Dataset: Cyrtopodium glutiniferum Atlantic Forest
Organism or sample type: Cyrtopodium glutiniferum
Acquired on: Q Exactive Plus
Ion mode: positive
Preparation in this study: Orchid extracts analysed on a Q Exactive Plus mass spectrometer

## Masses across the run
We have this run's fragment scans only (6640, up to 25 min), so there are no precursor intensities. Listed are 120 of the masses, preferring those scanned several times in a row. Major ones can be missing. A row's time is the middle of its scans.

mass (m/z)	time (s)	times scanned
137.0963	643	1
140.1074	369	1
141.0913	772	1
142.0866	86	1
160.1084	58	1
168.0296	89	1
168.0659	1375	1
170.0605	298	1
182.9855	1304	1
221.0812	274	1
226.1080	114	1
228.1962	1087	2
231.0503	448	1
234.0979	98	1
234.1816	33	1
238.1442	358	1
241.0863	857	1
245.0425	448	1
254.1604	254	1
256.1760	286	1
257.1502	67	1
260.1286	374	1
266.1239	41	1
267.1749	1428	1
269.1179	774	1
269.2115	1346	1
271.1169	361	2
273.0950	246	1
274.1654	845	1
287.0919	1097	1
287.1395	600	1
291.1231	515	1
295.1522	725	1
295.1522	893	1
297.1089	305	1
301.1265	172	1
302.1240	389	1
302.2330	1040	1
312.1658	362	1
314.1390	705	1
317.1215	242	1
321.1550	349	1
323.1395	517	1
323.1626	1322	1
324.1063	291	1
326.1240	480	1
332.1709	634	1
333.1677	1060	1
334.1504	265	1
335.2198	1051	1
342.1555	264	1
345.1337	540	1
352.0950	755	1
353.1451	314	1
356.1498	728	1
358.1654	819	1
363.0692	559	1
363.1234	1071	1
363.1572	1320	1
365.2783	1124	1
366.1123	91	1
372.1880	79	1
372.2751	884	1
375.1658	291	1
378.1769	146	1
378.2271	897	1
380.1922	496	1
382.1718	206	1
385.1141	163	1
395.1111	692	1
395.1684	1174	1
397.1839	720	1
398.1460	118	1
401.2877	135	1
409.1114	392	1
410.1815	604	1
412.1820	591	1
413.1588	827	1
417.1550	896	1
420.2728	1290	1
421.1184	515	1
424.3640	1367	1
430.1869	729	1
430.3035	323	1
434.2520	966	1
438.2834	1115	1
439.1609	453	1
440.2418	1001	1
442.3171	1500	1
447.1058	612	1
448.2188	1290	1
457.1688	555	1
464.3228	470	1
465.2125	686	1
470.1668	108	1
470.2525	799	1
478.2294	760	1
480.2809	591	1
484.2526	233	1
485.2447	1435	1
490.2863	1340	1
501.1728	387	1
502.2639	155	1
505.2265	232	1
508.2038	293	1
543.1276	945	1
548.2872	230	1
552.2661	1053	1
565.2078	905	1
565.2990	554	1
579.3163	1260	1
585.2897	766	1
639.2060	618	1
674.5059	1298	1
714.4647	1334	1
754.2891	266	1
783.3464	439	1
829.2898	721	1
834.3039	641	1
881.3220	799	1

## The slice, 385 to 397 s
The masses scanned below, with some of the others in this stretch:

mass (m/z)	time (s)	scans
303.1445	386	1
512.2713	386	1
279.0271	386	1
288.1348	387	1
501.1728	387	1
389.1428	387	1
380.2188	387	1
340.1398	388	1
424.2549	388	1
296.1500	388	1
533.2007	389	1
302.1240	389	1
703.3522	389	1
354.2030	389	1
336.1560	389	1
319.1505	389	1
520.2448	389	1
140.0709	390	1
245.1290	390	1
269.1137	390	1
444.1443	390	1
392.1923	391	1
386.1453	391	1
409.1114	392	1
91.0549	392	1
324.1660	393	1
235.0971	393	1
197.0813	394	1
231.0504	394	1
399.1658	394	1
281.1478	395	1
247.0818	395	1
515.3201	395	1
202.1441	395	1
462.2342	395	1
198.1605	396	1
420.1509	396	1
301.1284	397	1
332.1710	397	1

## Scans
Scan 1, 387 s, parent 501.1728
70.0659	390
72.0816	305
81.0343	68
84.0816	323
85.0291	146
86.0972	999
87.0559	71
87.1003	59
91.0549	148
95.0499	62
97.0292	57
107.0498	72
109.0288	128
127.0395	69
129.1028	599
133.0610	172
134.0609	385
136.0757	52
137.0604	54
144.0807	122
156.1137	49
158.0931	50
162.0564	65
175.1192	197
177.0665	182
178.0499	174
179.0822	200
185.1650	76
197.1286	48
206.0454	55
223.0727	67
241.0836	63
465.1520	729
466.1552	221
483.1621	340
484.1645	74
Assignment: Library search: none. Formula candidates: C21H29N2O12+, score 0.88. Top candidate: [M+H]+ of C21H28N2O12. Assuming C21H29N2O12+: assigned product ions: 483.1621 C21H27N2O11+, 465.1520 C21H25N2O10+, 241.0836 C10H13N2O5+, 223.0727 C10H11N2O4+, 206.0454 C10H8NO4+, 197.1286 C10H17N2O2+, 185.1650 C10H21N2O+, 179.0822 C9H11N2O2+, 178.0499 C9H8NO3+, 177.0665 C9H9N2O2+, 162.0564 C9H8NO2+, 144.0807 C10H10N+, 137.0604 C8H9O2+, 136.0757 C8H10NO+, 134.0609 C8H8NO+, 133.0610 C4H9N2O3+, 129.1028 C6H13N2O+, 127.0395 C6H7O3+, 109.0288 C6H5O2+, 107.0498 C7H7O+, 97.0292 C5H5O2+, 95.0499 C6H7O+, 91.0549 C7H7+, 87.0559 C3H7N2O+, 86.0972 C5H12N+, 85.0291 C4H5O2+, 84.0816 C5H10N+, 81.0343 C5H5O+, 72.0816 C4H10N+, 70.0659 C4H8N+. Mass differences fit 2 H2O to 465.1520, C12H20O10 to 177.0665.

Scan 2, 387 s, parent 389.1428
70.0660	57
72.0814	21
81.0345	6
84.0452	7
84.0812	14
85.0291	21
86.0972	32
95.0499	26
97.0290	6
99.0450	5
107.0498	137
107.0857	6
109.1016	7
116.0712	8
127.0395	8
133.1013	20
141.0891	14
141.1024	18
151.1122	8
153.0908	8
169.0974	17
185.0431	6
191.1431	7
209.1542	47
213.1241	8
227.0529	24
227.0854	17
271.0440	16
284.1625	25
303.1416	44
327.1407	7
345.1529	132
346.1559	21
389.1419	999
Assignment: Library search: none. No confident formula. Low-mass fragments fit 151.1122 C10H15O+, 127.0395 C6H7O3+, 116.0712 C5H10NO2+, 107.0498 C7H7O+, 95.0499 C6H7O+, 86.0972 C5H12N+, 85.0291 C4H5O2+, 84.0812 C5H10N+, 84.0452 C4H6NO+, 72.0814 C4H10N+. Commonly read as 86.0972 (leucine or isoleucine immonium), though other structures fit.

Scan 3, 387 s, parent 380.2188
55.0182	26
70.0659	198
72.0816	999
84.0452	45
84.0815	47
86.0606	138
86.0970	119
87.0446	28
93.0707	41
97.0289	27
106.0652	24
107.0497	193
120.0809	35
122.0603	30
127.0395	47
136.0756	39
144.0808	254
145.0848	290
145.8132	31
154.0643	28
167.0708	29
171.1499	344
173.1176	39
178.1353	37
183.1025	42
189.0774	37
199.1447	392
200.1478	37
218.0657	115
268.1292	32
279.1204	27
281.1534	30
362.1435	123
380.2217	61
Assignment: Ion formula probably C19H30N3O5+. The call may need more than this one scan.
Annotated peaks: m/z 380.2217 precursor | m/z 199.1447 C10H19N2O2+ (C9H11NO3 lost) | m/z 183.1025 C10H15O3+ (C9H15N3O2 lost) | m/z 171.1499 C9H19N2O+ | m/z 144.0808 C10H10N+ | m/z 127.0395 C6H7O3+ | m/z 107.0497 C7H7O+ | m/z 93.0707 C7H9+ | m/z 86.0970 C5H12N+ | m/z 86.0606 C4H8NO+ | m/z 84.0815 C5H10N+ | m/z 84.0452 C4H6NO+ | m/z 72.0816 C4H10N+ | m/z 70.0659 C4H8N+
Candidates for C19H29N3O5 [M+H]+, with the chance of each: Val-Val-Tyr, CC(C)C(N)C(=O)NC(C(=O)NC(Cc1ccc(O)cc1)C(=O)O)C(C)C: 0.30 | not listed: 0.70

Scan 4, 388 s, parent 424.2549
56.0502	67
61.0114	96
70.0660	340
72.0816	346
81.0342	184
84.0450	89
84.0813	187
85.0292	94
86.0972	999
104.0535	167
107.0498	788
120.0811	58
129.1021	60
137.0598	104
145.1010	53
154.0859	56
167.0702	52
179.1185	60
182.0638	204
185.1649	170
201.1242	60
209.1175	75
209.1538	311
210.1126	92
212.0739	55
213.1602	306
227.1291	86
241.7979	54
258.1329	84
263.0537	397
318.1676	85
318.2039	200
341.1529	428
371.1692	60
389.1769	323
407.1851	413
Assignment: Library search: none. No confident formula. Low-mass fragments fit 120.0811 C8H10N+, 107.0498 C7H7O+, 86.0972 C5H12N+, 85.0292 C4H5O2+, 84.0813 C5H10N+, 84.0450 C4H6NO+, 81.0342 C5H5O+, 72.0816 C4H10N+, 70.0660 C4H8N+, 56.0502 C3H6N+. Commonly read as 86.0972 (leucine or isoleucine immonium), 84.0813 (lysine or pipecolate immonium), 70.0660 (proline immonium), though other structures fit.

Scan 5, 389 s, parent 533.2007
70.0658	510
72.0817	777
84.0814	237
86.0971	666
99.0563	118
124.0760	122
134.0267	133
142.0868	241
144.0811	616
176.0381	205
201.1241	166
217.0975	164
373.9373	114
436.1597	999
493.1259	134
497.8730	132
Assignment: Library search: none. No confident formula. Low-mass fragments fit 144.0811 C10H10N+, 142.0868 C7H12NO2+, 124.0760 C7H10NO+, 99.0563 C4H7N2O+, 86.0971 C5H12N+, 84.0814 C5H10N+, 70.0658 C4H8N+. Commonly read as 86.0971 (leucine or isoleucine immonium), 84.0814 (lysine or pipecolate immonium), 70.0658 (proline immonium), though other structures fit.

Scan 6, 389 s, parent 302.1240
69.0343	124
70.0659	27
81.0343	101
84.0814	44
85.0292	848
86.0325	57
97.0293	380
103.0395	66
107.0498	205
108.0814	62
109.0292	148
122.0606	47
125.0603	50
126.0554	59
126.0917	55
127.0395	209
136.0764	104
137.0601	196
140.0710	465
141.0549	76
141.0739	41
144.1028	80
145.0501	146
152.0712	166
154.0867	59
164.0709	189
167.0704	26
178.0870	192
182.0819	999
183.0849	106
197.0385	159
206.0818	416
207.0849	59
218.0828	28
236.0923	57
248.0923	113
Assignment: Ion C13H20NO7+, likely [M+H]+ of C13H19NO7; structure open.
Annotated peaks: m/z 248.0923 C13H14NO4+ (3 H2O lost) | m/z 236.0923 C12H14NO4+ | m/z 206.0818 C11H12NO3+ | m/z 182.0819 C9H12NO3+ (C4H8O4 lost) | m/z 178.0870 C10H12NO2+ (C3H8O5 lost) | m/z 164.0709 C9H10NO2+ (C4H10O5 lost) | m/z 154.0867 C8H12NO2+ (C5H8O5 lost) | m/z 152.0712 C8H10NO2+ (C5H10O5 lost) | m/z 145.0501 C6H9O4+ (C7H11NO3 lost) | m/z 144.1028 C7H14NO2+ (C6H6O5 lost) | m/z 141.0549 C7H9O3+ (C6H11NO4 lost) | m/z 140.0710 C7H10NO2+ (C6H10O5 lost) | m/z 137.0601 C8H9O2+ (C5H11NO5 lost) | m/z 136.0764 C8H10NO+ (C5H10O6 lost) | m/z 127.0395 C6H7O3+ (C7H13NO4 lost) | m/z 126.0917 C7H12NO+ (C6H8O6 lost) | m/z 126.0554 C6H8NO2+ (C7H12O5 lost) | m/z 125.0603 C7H9O2+ (C6H11NO5 lost) | m/z 122.0606 C7H8NO+ (C6H12O6 lost) | m/z 109.0292 C6H5O2+ (C7H15NO5 lost) | m/z 108.0814 C7H10N+ (C6H10O7 lost) | m/z 107.0498 C7H7O+ (C6H13NO6 lost) | m/z 103.0395 C4H7O3+ (C9H13NO4 lost) | m/z 97.0293 C5H5O2+ | m/z 85.0292 C4H5O2+ | m/z 84.0814 C5H10N+ | m/z 81.0343 C5H5O+ | m/z 69.0343 C4H5O+
Candidates for C13H19NO7 [M+H]+, with the chance of each: CCC1=C(C)C(=O)N(C2OC(CO)C(O)C(O)C2O)C1=O: 0.20 | not listed: 0.80

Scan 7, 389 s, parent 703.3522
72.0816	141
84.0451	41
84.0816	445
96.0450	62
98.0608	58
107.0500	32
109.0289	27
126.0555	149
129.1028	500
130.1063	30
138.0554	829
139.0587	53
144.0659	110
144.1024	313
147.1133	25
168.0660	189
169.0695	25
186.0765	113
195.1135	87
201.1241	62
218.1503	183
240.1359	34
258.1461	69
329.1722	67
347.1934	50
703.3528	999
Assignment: Ion formula probably C30H51N6O13+.
Annotated peaks: m/z 703.3528 precursor | m/z 347.1934 C14H27N4O6+ | m/z 329.1722 C15H25N2O6+ | m/z 258.1461 C11H20N3O4+ | m/z 240.1359 C11H18N3O3+ | m/z 218.1503 C9H20N3O3+ | m/z 201.1241 C9H17N2O3+ | m/z 195.1135 C10H15N2O2+ | m/z 186.0765 C8H12NO4+ | m/z 168.0660 C8H10NO3+ | m/z 144.1024 C7H14NO2+ | m/z 144.0659 C6H10NO3+ | m/z 138.0554 C7H8NO2+ | m/z 129.1028 C6H13N2O+ | m/z 126.0555 C6H8NO2+ | m/z 98.0608 C5H8NO+ | m/z 96.0450 C5H6NO+ | m/z 84.0816 C5H10N+ | m/z 84.0451 C4H6NO+ | m/z 72.0816 C4H10N+

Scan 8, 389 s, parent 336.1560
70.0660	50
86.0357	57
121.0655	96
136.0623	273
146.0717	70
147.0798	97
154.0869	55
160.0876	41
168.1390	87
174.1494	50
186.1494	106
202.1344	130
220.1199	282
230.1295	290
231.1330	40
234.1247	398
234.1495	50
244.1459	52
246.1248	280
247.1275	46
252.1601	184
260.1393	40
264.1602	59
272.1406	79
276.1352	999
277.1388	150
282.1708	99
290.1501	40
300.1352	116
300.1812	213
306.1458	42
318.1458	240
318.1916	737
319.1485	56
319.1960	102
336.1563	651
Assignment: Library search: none. No confident formula. Mass differences fit H2O to 318.1458, HCl to 300.1812, 2 H2O to 300.1352, C2H4O2 to 276.1352. Low-mass fragments fit 174.1494 C9H20NO2+, 168.1390 C10H18NO+, 154.0869 C8H12NO2+, 146.0717 C8H8N3+, 136.0623 C5H6N5+, 121.0655 C8H9O+. Commonly read as 136.0623 (protonated adenine), though other structures fit.

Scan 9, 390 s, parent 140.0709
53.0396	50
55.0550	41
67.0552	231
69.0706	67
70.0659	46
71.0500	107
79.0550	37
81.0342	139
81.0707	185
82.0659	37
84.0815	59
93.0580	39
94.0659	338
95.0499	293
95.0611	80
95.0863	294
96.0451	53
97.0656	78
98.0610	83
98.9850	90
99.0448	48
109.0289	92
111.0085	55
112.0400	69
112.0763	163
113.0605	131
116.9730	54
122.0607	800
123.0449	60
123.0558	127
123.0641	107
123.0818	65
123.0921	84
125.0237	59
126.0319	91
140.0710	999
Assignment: Ion formula C7H10NO2+; adduct and structure open. This scan alone may not settle the call.
Annotated peaks: m/z 140.0710 precursor | m/z 123.0449 C7H7O2+ (NH3 lost) | m/z 122.0607 C7H8NO+ (H2O lost) | m/z 113.0605 C6H9O2+ (HCN lost) | m/z 112.0763 C6H10NO+ (CO lost) | m/z 112.0400 C5H6NO2+ (C2H4 lost) | m/z 109.0289 C6H5O2+ (CH5N lost) | m/z 99.0448 C5H7O2+ (C2H3N lost) | m/z 98.0610 C5H8NO+ (C2H2O lost) | m/z 97.0656 C6H9O+ (HNCO lost) | m/z 96.0451 C5H6NO+ (C2H4O lost) | m/z 95.0499 C6H7O+ (CH3NO lost) | m/z 94.0659 C6H8N+ (CH2O2 lost) | m/z 84.0815 C5H10N+ (C2O2 lost) | m/z 82.0659 C5H8N+ (C2H2O2 lost) | m/z 81.0707 C6H9+ (CHNO2 lost) | m/z 81.0342 C5H5O+ (C2H5NO lost) | m/z 79.0550 C6H7+ (CH3NO2 lost) | m/z 71.0500 C4H7O+ (C3H3NO lost) | m/z 70.0659 C4H8N+ (C3H2O2 lost) | m/z 69.0706 C5H9+ (C2HNO2 lost) | m/z 67.0552 C5H7+ (C2H3NO2 lost) | m/z 55.0550 C4H7+ (C3H3NO2 lost) | m/z 53.0396 C4H5+ (C3H5NO2 lost)

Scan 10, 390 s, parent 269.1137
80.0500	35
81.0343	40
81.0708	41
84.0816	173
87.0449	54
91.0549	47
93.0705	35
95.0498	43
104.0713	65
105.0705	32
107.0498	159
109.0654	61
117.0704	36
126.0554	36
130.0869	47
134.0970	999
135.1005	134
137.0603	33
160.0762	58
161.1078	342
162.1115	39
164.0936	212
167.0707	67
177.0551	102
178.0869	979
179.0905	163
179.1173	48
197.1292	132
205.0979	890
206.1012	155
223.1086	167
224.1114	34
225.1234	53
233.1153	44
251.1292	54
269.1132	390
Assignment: Ion C12H17N2O5+, likely [M+H]+ of C12H16N2O5; structure open. Class: Carboxylic acids and derivatives.
Annotated peaks: m/z 269.1132 precursor | m/z 223.1086 C11H15N2O3+ (CH2O2 lost) | m/z 205.0979 C11H13N2O2+ (CH2O2 + H2O lost) | m/z 197.1292 C10H17N2O2+ (C2O3 lost) | m/z 178.0869 C10H12NO2+ (C2H5NO3 lost) | m/z 177.0551 C10H9O3+ (C2H8N2O2 lost) | m/z 167.0707 C9H11O3+ (C3H6N2O2 lost) | m/z 161.1078 C10H13N2+ (C2H4O5 lost) | m/z 160.0762 C10H10NO+ (C2H7NO4 lost) | m/z 134.0970 C9H12N+ (C3H5NO5 lost) | m/z 130.0869 C6H12NO2+ (C6H5NO3 lost) | m/z 109.0654 C7H9O+ (C5H8N2O4 lost) | m/z 107.0498 C7H7O+ (C5H10N2O4 lost) | m/z 104.0713 C4H10NO2+ (C8H7NO3 lost) | m/z 95.0498 C6H7O+ (C6H10N2O4 lost) | m/z 91.0549 C7H7+ (C5H10N2O5 lost) | m/z 87.0449 C4H7O2+ (C8H10N2O3 lost) | m/z 84.0816 C5H10N+ (C7H7NO5 lost) | m/z 81.0708 C6H9+ (C6H8N2O5 lost) | m/z 81.0343 C5H5O+ (C7H12N2O4 lost)
Candidates for C12H16N2O5 [M+H]+, with the chance of each: NC(CCCCn1c(C=O)ccc1C(=O)O)C(=O)O (in silico): 0.18 | not listed: 0.82

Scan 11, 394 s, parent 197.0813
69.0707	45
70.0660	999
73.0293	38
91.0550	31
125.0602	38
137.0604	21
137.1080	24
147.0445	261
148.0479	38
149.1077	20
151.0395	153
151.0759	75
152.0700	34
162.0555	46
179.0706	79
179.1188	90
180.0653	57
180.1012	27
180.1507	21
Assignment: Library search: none. No confident formula. Mass differences fit C2H6O to 151.0395.

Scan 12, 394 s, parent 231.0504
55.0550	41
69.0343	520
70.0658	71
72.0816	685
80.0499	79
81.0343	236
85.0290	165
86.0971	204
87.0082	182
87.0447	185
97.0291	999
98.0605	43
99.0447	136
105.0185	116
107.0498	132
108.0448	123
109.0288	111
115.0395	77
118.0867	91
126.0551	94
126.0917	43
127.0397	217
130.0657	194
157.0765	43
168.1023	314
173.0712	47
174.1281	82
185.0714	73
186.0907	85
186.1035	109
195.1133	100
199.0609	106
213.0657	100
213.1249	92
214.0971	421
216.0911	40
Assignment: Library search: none. No confident formula. Low-mass fragments fit 127.0397 C6H7O3+, 115.0395 C5H7O3+, 109.0288 C6H5O2+, 108.0448 C6H6NO+, 105.0185 C3H5O4+, 99.0447 C5H7O2+, 97.0291 C5H5O2+, 87.0447 C4H7O2+, 87.0082 C3H3O3+, 85.0290 C4H5O2+, 81.0343 C5H5O+, 80.0499 C5H6N+, 69.0343 C4H5O+.

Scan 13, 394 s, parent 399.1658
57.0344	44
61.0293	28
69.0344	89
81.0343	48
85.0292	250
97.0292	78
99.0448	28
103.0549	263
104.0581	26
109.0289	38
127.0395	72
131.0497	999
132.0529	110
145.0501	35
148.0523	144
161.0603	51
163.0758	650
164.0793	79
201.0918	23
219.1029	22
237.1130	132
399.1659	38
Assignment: [M+H-H2O]+ of C19H28O10; a weak lead is COc1cc(C=CCO)ccc1OC(CO)COC1OC(CO)C(O)C(O)C1O or something close to it.
Annotated peaks: m/z 399.1659 precursor | m/z 237.1130 C13H17O4+ (C6H10O5 lost) | m/z 163.0758 C10H11O2+ | m/z 161.0603 C10H9O2+ | m/z 148.0523 C9H8O2+• | m/z 131.0497 C9H7O+ | m/z 127.0395 C6H7O3+ | m/z 103.0549 C8H7+ | m/z 97.0292 C5H5O2+ | m/z 85.0292 C4H5O2+ | m/z 81.0343 C5H5O+ | m/z 69.0344 C4H5O+ | m/z 57.0344 C3H5O+
Candidates for C19H28O10 [M+H-H2O]+, with the chance of each: COc1cc(C=CCO)ccc1OC(CO)COC1OC(CO)C(O)C(O)C1O: 0.08 | COc1cc(C=CCOC(CO)COC2OC(CO)C(O)C(O)C2O)ccc1O: 0.04 | not listed: 0.88

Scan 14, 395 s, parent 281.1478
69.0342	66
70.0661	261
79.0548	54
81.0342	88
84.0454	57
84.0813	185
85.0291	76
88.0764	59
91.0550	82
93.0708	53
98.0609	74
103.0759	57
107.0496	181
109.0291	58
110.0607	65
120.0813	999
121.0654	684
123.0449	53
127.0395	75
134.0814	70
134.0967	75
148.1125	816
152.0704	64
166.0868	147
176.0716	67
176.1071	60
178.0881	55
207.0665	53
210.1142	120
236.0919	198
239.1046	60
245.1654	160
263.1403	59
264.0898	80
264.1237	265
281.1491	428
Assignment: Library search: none. Formula candidates: C12H22N2NaO4+, score 0.50. Top candidate: [M+Na]+ of C12H22N2O4. Assuming C12H22N2NaO4+: assigned ions: 210.1142 C11H16NO3+, 178.0881 C10H12NO2+, 176.1071 C11H14NO+, 176.0716 C10H10NO2+, 166.0868 C9H12NO2+, 148.1125 C10H14N+, 134.0967 C9H12N+, 134.0814 C5H12NO3+, 127.0395 C6H7O3+, 123.0449 C7H7O2+, 121.0654 C8H9O+, 120.0813 C8H10N+, 110.0607 C6H8NO+, 109.0291 C6H5O2+, 107.0496 C7H7O+, 103.0759 C5H11O2+, 98.0609 C5H8NO+, 93.0708 C7H9+, 91.0550 C7H7+, 88.0764 C4H10NO+, 85.0291 C4H5O2+, 84.0813 C5H10N+, 84.0454 C4H6NO+, 81.0342 C5H5O+, 79.0548 C6H7+, 70.0661 C4H8N+, 69.0342 C4H5O+.

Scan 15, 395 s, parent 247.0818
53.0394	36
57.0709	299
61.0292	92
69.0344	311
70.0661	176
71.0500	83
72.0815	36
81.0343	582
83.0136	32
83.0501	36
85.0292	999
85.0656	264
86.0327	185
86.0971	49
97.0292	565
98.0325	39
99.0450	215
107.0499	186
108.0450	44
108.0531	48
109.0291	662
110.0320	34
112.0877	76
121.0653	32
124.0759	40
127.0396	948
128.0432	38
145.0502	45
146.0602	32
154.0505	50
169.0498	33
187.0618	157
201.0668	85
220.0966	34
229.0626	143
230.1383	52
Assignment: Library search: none. No confident formula. Mass differences fit C2H4O2 to 187.0618, C6H10O5 to 85.0292. Low-mass fragments fit 154.0505 C7H8NO3+, 127.0396 C6H7O3+, 112.0877 C5H10N3+, 109.0291 C6H5O2+, 107.0499 C7H7O+, 99.0450 C5H7O2+, 97.0292 C5H5O2+, 85.0656 C5H9O+, 85.0292 C4H5O2+, 81.0343 C5H5O+, 71.0500 C4H7O+, 61.0292 C2H5O2+.

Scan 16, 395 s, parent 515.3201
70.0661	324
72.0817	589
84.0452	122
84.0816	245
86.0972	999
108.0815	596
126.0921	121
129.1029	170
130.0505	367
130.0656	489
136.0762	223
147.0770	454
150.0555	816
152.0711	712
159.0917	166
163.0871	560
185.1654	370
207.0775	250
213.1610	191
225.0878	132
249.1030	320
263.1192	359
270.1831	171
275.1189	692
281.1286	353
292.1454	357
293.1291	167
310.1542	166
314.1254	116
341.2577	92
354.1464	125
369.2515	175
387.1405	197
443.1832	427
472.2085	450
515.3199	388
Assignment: Ion C23H43N6O7+, likely [M+H]+ of C23H42N6O7; structure open. Class: Carboxylic acids and derivatives. This scan alone may not settle the call.
Annotated peaks: m/z 515.3199 precursor | m/z 369.2515 C18H33N4O4+ (C5H10N2O3 lost) | m/z 314.1254 C14H20NO7+ | m/z 310.1542 C15H22N2O5+• | m/z 281.1286 C15H15N5O+• | m/z 275.1189 C18H15N2O+ | m/z 270.1831 C13H24N3O3+ | m/z 263.1192 C17H15N2O+ | m/z 249.1030 C16H13N2O+ | m/z 225.0878 C10H13N2O4+ | m/z 213.1610 C11H21N2O2+ | m/z 207.0775 C10H11N2O3+ | m/z 185.1654 C10H21N2O+ | m/z 163.0871 C9H11N2O+ | m/z 159.0917 C10H11N2+ | m/z 152.0711 C8H10NO2+ | m/z 150.0555 C8H8NO2+ | m/z 147.0770 C5H11N2O3+ | m/z 136.0762 C8H10NO+ | m/z 130.0656 C9H8N+ | m/z 130.0505 C5H8NO3+ | m/z 129.1029 C6H13N2O+ | m/z 126.0921 C7H12NO+ | m/z 108.0815 C7H10N+ | m/z 86.0972 C5H12N+ | m/z 84.0816 C5H10N+ | m/z 84.0452 C4H6NO+ | m/z 72.0817 C4H10N+ | m/z 70.0661 C4H8N+

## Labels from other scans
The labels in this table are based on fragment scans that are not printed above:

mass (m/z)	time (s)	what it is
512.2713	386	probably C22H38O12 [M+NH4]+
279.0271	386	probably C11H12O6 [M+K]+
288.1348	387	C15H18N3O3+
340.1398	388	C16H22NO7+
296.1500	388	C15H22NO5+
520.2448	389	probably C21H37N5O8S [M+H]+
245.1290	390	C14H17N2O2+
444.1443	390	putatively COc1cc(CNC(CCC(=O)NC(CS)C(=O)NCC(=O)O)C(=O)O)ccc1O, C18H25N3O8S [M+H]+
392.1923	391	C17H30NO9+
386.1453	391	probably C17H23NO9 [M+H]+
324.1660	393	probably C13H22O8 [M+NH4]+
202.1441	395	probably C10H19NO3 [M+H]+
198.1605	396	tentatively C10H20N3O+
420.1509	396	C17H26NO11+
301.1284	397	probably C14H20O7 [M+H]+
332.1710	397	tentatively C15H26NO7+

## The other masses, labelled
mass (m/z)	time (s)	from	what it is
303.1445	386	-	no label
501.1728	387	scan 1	no label
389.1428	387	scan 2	no label
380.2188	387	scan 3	tentatively C19H30N3O5+
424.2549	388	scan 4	no label
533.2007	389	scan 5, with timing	probably [M+K]+ of the molecule that gives 512.2713 (C22H38O12)
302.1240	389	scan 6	probably C13H19NO7 [M+H]+
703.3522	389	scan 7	tentatively C30H51N6O13+
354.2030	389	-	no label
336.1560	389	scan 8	no label
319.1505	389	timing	probably [M+NH4]+ of the molecule that gives 302.1240 (C13H19NO7)
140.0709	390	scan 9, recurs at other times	probably C7H10NO2+ (perhaps background, or a peak's tail)
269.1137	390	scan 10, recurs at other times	probably C12H16N2O5 [M+H]+ (perhaps background, or a peak's tail)
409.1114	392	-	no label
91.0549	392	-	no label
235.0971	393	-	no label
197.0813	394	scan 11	no label
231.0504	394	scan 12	no label
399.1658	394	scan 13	tentatively COc1cc(C=CCO)ccc1OC(CO)COC1OC(CO)C(O)C(O)C1O or an isomer, C19H28O10 [M+H-H2O]+
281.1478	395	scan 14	no label
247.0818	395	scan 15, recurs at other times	no label (perhaps background, or a peak's tail)
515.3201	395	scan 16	probably C23H42N6O7 [M+H]+
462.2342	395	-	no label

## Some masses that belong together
- At 386 s, 2 masses probably come from one molecule, C22H38O12: 512.2713 [M+NH4]+ and 533.2007 [M+K]+.
- At 389 s, 2 masses probably come from one molecule, C13H19NO7: 302.1240 [M+H]+ and 319.1505 [M+NH4]+.